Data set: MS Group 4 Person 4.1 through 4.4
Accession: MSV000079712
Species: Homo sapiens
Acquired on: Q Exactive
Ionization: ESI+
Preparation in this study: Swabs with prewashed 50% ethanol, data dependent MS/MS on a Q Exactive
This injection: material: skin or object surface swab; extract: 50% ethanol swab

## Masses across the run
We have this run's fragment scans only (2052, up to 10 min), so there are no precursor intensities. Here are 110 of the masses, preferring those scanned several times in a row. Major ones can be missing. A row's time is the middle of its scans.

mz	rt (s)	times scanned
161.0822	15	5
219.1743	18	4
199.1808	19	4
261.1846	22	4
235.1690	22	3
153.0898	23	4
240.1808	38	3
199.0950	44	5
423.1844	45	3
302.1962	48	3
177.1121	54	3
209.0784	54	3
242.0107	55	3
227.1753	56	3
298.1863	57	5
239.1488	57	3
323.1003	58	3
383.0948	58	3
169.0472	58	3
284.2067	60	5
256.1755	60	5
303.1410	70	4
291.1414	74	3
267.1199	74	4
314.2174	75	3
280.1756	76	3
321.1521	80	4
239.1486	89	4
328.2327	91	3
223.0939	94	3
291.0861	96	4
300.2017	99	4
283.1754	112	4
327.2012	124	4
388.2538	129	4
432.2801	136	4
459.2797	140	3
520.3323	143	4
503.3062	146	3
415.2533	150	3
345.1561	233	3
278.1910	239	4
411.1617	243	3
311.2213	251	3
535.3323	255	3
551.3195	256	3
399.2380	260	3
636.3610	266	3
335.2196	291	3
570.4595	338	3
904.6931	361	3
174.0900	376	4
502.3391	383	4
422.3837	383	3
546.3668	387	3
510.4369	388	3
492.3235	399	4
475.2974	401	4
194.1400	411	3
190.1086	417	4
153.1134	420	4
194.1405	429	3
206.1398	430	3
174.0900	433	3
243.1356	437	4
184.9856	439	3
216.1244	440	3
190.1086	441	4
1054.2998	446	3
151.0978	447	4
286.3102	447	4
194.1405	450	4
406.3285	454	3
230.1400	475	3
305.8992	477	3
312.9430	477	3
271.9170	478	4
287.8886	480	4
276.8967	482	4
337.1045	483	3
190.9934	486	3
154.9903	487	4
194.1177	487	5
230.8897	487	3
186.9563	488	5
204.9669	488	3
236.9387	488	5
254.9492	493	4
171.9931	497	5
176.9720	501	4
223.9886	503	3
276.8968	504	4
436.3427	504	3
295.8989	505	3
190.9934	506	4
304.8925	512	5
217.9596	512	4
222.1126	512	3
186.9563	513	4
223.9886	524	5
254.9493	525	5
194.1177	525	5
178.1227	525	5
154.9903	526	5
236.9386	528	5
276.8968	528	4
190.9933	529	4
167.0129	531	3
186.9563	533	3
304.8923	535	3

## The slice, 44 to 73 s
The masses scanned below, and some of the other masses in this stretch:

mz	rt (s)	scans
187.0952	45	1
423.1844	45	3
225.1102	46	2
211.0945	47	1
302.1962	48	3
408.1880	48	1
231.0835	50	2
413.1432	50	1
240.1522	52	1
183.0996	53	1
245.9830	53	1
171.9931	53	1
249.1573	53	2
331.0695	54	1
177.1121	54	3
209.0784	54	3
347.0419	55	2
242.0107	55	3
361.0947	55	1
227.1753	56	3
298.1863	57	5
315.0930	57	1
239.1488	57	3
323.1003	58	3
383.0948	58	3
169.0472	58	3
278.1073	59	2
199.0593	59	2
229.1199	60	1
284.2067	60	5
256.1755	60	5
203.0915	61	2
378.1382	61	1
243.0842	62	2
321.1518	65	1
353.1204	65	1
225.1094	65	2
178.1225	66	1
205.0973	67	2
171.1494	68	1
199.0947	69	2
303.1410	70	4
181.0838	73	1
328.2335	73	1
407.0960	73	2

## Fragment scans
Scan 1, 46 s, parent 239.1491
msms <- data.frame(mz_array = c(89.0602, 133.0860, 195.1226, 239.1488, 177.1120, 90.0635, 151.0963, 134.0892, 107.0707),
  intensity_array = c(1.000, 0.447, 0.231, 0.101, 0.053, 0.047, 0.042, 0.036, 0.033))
The ion is C10H23O6+. Class: Organooxygen compounds. Possibly formed in the source.
Peak assignments: 89.0602: C4H9O2+; 151.0963: C6H15O4+ (C4H8O2 lost); 195.1226: C8H19O5+ (C2H4O lost); 239.1488: precursor

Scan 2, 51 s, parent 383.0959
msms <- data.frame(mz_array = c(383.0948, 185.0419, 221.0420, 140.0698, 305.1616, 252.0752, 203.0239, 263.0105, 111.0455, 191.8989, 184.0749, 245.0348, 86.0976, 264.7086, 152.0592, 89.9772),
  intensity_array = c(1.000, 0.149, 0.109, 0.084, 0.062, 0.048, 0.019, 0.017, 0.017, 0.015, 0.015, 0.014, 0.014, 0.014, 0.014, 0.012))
C15H20NaO10+; most likely C15H20O10 as [M+Na]+. No structure assigned.
Ranked candidates for C15H20O10 [M+Na]+: Benzoic acid + 1O, 2MeO, O-Hex, COc1cc(C(=O)OC2OC(CO)C(O)C(O)C2O)cc(OC)c1O, p=11%; Glucosyringic acid, COc1cc(C(=O)O)cc(OC)c1OC1OC(CO)C(O)C(O)C1O, p=10%; COc1cc(C(=O)OC2OC(CO)C(O)C(O)C2O)cc(O)c1OC, p=6%; not listed, p=73%
Peak assignments: 185.0419: C6H10NaO5+; 221.0420: C9H10NaO5+; 383.0948: precursor

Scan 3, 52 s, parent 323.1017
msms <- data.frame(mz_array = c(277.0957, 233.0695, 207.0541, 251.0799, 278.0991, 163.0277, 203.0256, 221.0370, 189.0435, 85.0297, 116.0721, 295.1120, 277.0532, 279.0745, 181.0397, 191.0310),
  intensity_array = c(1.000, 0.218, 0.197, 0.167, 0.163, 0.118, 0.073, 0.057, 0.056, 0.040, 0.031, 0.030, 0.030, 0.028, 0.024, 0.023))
Likely metal adduct ion.

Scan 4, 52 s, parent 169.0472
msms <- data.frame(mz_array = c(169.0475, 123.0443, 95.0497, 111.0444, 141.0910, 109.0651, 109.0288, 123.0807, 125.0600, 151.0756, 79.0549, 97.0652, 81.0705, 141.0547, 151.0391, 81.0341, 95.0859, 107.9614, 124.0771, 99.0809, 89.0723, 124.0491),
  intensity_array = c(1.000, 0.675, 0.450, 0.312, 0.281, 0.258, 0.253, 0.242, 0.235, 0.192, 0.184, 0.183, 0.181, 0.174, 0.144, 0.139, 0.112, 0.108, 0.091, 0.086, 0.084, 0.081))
Tentative composition C6H10NaO4+. A better scan would help confirm this.

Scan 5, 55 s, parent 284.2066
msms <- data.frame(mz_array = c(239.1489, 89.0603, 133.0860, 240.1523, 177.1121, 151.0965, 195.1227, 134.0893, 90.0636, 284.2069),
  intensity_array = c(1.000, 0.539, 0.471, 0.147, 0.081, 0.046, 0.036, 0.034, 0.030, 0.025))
[M+NH4]+ of C12H26O6; best candidate, uncertain: 3,6,9,12,15-Pentaoxaheptadecan-1-ol, CCOCCOCCOCCOCCOCCO. Class: Organooxygen compounds.
Ranked candidates for C12H26O6 [M+NH4]+: 3,6,9,12,15-Pentaoxaheptadecan-1-ol, CCOCCOCCOCCOCCOCCO, p=55%; not listed, p=45%
Peak assignments: 89.0603: C4H9O2+; 151.0965: C6H15O4+; 239.1489: C10H23O6+ (C2H7N lost); 284.2069: precursor

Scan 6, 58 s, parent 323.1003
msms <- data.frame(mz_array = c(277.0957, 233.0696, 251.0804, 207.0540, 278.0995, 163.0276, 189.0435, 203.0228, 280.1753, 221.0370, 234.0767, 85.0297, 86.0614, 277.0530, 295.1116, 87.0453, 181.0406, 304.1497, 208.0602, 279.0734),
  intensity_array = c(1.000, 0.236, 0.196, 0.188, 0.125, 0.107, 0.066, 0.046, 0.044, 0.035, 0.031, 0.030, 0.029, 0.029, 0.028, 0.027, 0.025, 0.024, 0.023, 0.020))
Likely metal adduct ion.

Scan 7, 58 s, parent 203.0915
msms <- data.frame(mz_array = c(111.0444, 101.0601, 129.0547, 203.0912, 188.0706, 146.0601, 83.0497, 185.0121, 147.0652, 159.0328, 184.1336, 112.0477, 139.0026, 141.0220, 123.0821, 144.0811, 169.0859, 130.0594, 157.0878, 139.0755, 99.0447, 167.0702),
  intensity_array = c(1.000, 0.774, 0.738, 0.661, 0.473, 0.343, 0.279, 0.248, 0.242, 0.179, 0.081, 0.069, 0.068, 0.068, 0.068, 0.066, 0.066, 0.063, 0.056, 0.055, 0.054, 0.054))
Tentative composition C9H15O5+.
Peak assignments: 83.0497: C5H7O+; 99.0447: C5H7O2+; 101.0601: C5H9O2+; 111.0444: C6H7O2+ (C3H8O3 lost); 129.0547: C6H9O3+ (C3H6O2 lost); 139.0755: C8H11O2+ (CH2O2 + H2O lost); 147.0652: C6H11O4+ (C3H4O lost); 167.0702: C9H11O3+ (2 H2O lost); 203.0912: precursor

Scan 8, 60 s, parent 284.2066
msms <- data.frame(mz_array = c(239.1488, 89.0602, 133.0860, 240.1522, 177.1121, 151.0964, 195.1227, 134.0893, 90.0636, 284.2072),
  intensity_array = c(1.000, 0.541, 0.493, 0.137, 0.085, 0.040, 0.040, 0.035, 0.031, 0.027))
[M+NH4]+ of C12H26O6; best candidate, uncertain: 3,6,9,12,15-Pentaoxaheptadecan-1-ol, CCOCCOCCOCCOCCOCCO. Class: Organooxygen compounds.
Ranked candidates for C12H26O6 [M+NH4]+: 3,6,9,12,15-Pentaoxaheptadecan-1-ol, CCOCCOCCOCCOCCOCCO, p=55%; not listed, p=45%
Peak assignments: 89.0602: C4H9O2+; 151.0964: C6H15O4+; 239.1488: C10H23O6+ (C2H7N lost); 284.2072: precursor

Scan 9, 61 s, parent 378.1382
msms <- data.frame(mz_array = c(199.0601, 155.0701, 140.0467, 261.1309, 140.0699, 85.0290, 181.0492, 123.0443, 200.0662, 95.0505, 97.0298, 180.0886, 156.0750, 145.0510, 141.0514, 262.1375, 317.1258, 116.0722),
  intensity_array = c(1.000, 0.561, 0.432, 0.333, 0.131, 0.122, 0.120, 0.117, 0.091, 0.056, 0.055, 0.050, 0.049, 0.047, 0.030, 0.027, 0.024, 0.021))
Elutes with scan 2, and together they fit one molecule, C15H20O10, as [M+Na]+ there and [M+NH4]+ here. Glucosyringic acid, COc1cc(C(=O)O)cc(OC)c1OC1OC(CO)C(O)C(O)C1O or a close isomer (C15H20O10, [M+NH4]+). Class: Tannins.
Ranked candidates for C15H20O10 [M+NH4]+: Glucosyringic acid, COc1cc(C(=O)O)cc(OC)c1OC1OC(CO)C(O)C(O)C1O, p=40%; Benzoic acid + 1O, 2MeO, O-Hex, COc1cc(C(=O)OC2OC(CO)C(O)C(O)C2O)cc(OC)c1O, p=12%; not listed, p=48%
Peak assignments: 85.0290: C4H5O2+; 123.0443: C7H7O2+; 140.0467: C7H8O3+•; 155.0701: C8H11O3+; 181.0492: C9H9O4+; 199.0601: C9H11O5+

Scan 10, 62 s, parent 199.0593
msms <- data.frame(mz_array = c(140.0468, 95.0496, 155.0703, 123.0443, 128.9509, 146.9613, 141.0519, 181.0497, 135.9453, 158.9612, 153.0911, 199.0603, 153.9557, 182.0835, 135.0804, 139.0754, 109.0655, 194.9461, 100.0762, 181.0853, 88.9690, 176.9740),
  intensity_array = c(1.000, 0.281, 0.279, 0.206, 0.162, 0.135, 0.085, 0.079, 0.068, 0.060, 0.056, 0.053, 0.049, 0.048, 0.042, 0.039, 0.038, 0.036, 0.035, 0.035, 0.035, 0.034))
[M+H]+ of C9H10O5; a weak lead is Syringic acid, COc1cc(C(=O)O)cc(OC)c1O or something close to it. Class: Benzene and substituted derivatives.
Ranked candidates for C9H10O5 [M+H]+: Syringic acid, COc1cc(C(=O)O)cc(OC)c1O, p=33%; 3-Hydroxy-4,5-dimethoxybenzoic acid, COc1cc(C(=O)O)cc(O)c1OC, p=18%; not listed, p=49%
Peak assignments: 95.0496: C6H7O+; 123.0443: C7H7O2+ (C2H4O3 lost); 140.0468: C7H8O3+•; 155.0703: C8H11O3+ (CO2 lost); 181.0497: C9H9O4+ (H2O lost); 199.0603: precursor

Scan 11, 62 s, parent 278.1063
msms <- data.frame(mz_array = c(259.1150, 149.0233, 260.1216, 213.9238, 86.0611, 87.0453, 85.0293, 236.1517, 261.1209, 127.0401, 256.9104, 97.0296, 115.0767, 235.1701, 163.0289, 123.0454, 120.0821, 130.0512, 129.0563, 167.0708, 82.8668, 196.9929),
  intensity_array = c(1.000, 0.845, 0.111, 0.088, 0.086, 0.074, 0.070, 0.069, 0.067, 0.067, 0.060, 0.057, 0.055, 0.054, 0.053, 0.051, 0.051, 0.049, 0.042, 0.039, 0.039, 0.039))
By mass alone: 127.0401 C6H7O3+, 97.0296 C5H5O2+, 86.0611 C4H8NO+, 85.0293 C4H5O2+.

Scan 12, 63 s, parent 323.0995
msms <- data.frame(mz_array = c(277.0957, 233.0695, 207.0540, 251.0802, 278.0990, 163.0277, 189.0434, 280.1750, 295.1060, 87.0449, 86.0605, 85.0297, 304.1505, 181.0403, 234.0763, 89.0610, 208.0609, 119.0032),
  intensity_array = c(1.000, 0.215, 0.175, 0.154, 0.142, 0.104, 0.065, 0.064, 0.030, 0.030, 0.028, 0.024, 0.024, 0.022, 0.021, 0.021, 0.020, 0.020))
Likely metal adduct ion.

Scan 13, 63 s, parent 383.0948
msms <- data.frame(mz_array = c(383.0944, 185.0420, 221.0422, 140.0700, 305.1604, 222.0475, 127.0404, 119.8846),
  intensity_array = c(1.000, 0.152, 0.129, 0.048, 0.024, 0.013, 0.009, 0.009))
Appears at about the same time as scan 9, and the two masses fit one molecule, C15H20O10, as [M+NH4]+ there and [M+Na]+ here. That would make the ion C15H20NaO10+.
Ranked candidates for C15H20O10 [M+Na]+: Benzoic acid + 1O, 2MeO, O-Hex, COc1cc(C(=O)OC2OC(CO)C(O)C(O)C2O)cc(OC)c1O, p=11%; Glucosyringic acid, COc1cc(C(=O)O)cc(OC)c1OC1OC(CO)C(O)C(O)C1O, p=10%; COc1cc(C(=O)OC2OC(CO)C(O)C(O)C2O)cc(O)c1OC, p=6%; not listed, p=73%
Peak assignments: 185.0420: C6H10NaO5+; 221.0422: C9H10NaO5+; 383.0944: precursor

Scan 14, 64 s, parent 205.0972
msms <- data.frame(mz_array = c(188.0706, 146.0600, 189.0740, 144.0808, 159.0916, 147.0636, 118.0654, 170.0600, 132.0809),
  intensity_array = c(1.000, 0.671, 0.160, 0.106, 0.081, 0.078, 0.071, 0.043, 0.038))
C11H12N2O2, seen as [M+H]+. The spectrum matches Tryptophan, NC(Cc1c[nH]c2ccccc12)C(=O)O (MSI level 2). The isomer O=C(O)CNCc1c[nH]c2ccccc12 fits about as well. Belongs to Organoheterocyclic compounds > Indoles and derivatives.
Peak assignments: 118.0654: C8H8N+ (C3H5NO2 lost); 132.0809: C9H10N+ (C2H3NO2 lost); 144.0808: C10H10N+ (CH3NO2 lost); 146.0600: C9H8NO+ (C2H5NO lost); 159.0916: C10H11N2+ (CH2O2 lost); 170.0600: C11H8NO+ (H2O + NH3 lost); 188.0706: C11H10NO2+ (NH3 lost)

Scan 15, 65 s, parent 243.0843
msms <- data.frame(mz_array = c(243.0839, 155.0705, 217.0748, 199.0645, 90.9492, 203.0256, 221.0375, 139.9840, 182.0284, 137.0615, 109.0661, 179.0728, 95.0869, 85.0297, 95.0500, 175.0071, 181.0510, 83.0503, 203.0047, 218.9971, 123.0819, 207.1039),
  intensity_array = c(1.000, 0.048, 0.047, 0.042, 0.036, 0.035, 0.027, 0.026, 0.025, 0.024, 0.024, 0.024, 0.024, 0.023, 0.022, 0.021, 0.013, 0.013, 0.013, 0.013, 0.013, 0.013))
By mass alone: 83.0503 C5H7O+.

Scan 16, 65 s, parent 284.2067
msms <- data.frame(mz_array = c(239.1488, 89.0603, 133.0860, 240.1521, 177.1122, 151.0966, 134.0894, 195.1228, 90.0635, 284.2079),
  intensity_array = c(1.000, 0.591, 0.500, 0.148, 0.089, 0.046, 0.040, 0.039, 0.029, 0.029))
[M+NH4]+ of C12H26O6; best candidate, uncertain: 3,6,9,12,15-Pentaoxaheptadecan-1-ol, CCOCCOCCOCCOCCOCCO. Class: Organooxygen compounds.
Ranked candidates for C12H26O6 [M+NH4]+: 3,6,9,12,15-Pentaoxaheptadecan-1-ol, CCOCCOCCOCCOCCOCCO, p=55%; not listed, p=45%
Peak assignments: 89.0603: C4H9O2+; 151.0966: C6H15O4+; 239.1488: C10H23O6+ (C2H7N lost); 284.2079: precursor

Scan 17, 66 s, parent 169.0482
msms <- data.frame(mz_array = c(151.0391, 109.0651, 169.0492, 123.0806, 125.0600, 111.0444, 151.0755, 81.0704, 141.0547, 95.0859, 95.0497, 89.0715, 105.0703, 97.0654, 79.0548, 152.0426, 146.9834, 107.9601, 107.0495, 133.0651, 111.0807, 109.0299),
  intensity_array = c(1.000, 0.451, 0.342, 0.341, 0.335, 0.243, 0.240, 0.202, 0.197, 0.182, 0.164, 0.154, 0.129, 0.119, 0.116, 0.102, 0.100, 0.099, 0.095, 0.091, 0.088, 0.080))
Tentative composition C6H10NaO4+. A better scan would help confirm this.

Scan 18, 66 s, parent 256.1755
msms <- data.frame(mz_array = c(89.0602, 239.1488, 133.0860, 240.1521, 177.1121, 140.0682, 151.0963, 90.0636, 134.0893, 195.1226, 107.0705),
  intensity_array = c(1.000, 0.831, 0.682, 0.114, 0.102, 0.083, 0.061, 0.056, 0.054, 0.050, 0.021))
pentaethylene glycol, OCCOCCOCCOCCOCCO; C10H22O6, [M+NH4]+. No standard was run. Class: Organooxygen compounds.
Ranked candidates for C10H22O6 [M+NH4]+: pentaethylene glycol, OCCOCCOCCOCCOCCO, p=91%; not listed, p=9%
Peak assignments: 89.0602: C4H9O2+; 151.0963: C6H15O4+; 195.1226: C8H19O5+ (C2H7NO lost); 239.1488: C10H23O6+ (NH3 lost)

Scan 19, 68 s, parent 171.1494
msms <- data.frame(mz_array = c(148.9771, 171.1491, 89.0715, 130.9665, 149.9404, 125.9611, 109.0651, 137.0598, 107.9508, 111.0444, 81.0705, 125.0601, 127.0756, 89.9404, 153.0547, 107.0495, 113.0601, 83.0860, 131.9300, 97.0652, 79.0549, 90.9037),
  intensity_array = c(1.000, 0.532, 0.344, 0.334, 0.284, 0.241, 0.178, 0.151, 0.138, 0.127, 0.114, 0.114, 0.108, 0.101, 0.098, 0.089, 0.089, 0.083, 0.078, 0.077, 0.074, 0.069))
Tentative composition C9H19N2O+. The call may need more than this one scan. Some main peaks are unassigned, so the spectrum may be mixed.

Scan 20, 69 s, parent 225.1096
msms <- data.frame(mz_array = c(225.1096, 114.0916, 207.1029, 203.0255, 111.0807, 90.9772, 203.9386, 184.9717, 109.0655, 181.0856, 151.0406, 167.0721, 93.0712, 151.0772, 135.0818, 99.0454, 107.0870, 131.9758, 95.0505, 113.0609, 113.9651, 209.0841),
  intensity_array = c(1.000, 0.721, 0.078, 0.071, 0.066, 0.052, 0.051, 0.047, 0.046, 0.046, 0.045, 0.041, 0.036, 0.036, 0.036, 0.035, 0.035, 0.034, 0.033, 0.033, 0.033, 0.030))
Tentative composition C10H18NaO4+. A better scan would help confirm this.

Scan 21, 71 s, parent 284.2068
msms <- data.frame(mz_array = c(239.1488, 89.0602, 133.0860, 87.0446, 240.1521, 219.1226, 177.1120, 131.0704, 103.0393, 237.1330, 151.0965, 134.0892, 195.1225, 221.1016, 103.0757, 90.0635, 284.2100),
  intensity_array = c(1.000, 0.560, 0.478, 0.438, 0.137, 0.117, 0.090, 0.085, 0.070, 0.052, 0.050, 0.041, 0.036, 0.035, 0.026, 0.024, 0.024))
[M+NH4]+ of C12H26O6; best candidate, uncertain: 3,6,9,12,15-Pentaoxaheptadecan-1-ol, CCOCCOCCOCCOCCOCCO. Class: Organooxygen compounds.
Ranked candidates for C12H26O6 [M+NH4]+: 3,6,9,12,15-Pentaoxaheptadecan-1-ol, CCOCCOCCOCCOCCOCCO, p=53%; not listed, p=47%
Peak assignments: 87.0446: C4H7O2+; 89.0602: C4H9O2+; 103.0393: C4H7O3+; 131.0704: C6H11O3+; 151.0965: C6H15O4+; 239.1488: C10H23O6+ (C2H7N lost); 284.2100: precursor

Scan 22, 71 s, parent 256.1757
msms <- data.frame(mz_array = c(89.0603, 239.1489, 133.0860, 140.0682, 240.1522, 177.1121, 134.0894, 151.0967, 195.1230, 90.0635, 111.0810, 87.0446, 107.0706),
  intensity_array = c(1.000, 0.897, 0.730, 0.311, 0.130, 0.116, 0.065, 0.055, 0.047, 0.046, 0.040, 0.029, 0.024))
Likely pentaethylene glycol, OCCOCCOCCOCCOCCO (C10H22O6, [M+NH4]+). Class: Organooxygen compounds.
Ranked candidates for C10H22O6 [M+NH4]+: pentaethylene glycol, OCCOCCOCCOCCOCCO, p=90%; not listed, p=10%
Peak assignments: 89.0603: C4H9O2+; 111.0810: C7H11O+; 151.0967: C6H15O4+; 195.1230: C8H19O5+ (C2H7NO lost); 239.1489: C10H23O6+ (NH3 lost)

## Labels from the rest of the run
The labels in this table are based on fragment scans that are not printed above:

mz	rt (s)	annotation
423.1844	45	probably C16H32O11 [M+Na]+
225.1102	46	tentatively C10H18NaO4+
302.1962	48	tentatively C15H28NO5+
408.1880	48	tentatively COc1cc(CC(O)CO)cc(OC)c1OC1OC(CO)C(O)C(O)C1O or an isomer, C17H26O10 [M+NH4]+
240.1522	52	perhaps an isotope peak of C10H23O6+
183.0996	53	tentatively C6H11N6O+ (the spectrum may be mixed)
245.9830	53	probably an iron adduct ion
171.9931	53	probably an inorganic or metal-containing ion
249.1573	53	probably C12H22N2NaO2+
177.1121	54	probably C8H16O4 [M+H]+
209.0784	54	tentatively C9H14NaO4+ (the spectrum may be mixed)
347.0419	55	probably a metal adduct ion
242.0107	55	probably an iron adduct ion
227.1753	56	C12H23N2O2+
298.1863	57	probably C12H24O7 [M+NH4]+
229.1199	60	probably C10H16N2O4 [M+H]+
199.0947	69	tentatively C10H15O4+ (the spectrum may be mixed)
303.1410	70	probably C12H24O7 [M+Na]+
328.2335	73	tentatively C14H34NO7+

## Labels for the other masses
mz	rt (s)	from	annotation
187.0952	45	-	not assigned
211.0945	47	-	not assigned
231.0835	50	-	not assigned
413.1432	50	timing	probably [M+Na]+ of the molecule that gives 408.1880 (tentatively COc1cc(CC(O)CO)cc(OC)c1OC1OC(CO)C(O)C(O)C1O or an isomer)
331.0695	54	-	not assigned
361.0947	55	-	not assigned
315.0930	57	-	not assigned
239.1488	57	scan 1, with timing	probably [M+H]+ of the molecule that gives 256.1755 (pentaethylene glycol), usually a lab contaminant
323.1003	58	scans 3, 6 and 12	probably a metal adduct ion
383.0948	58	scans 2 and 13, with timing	probably [M+Na]+ of the molecule that gives 378.1382 (Glucosyringic acid or an isomer)
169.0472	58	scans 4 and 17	tentatively C6H10NaO4+
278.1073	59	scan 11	not assigned
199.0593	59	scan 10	tentatively Syringic acid or an isomer, C9H10O5 [M+H]+
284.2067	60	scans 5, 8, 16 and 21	tentatively 3,6,9,12,15-Pentaoxaheptadecan-1-ol, C12H26O6 [M+NH4]+, usually a lab contaminant
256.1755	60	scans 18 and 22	pentaethylene glycol, C10H22O6 [M+NH4]+, usually a lab contaminant
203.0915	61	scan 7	tentatively C9H15O5+
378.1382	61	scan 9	Glucosyringic acid or an isomer, C15H20O10 [M+NH4]+
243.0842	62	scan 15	not assigned
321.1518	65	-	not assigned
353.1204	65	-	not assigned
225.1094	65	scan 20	tentatively C10H18NaO4+
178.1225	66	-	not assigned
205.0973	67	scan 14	putatively Tryptophan or an isomer, C11H12N2O2 [M+H]+
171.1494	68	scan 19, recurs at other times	tentatively C9H19N2O+ (the spectrum may be mixed) (perhaps background, or a peak's tail)
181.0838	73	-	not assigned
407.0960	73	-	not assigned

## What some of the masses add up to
- At 48 s, 2 masses probably come from one molecule, tentatively COc1cc(CC(O)CO)cc(OC)c1OC1OC(CO)C(O)C(O)C1O or an isomer (C17H26O10): 408.1880 [M+NH4]+ and 413.1432 [M+Na]+.
- At 60 s, 2 masses probably come from one molecule, pentaethylene glycol (C10H22O6), usually a lab contaminant: 256.1755 [M+NH4]+ and 239.1488 [M+H]+.
- At 61 s, 2 masses probably come from one molecule, Glucosyringic acid or an isomer (C15H20O10): 378.1382 [M+NH4]+ and 383.0948 [M+Na]+.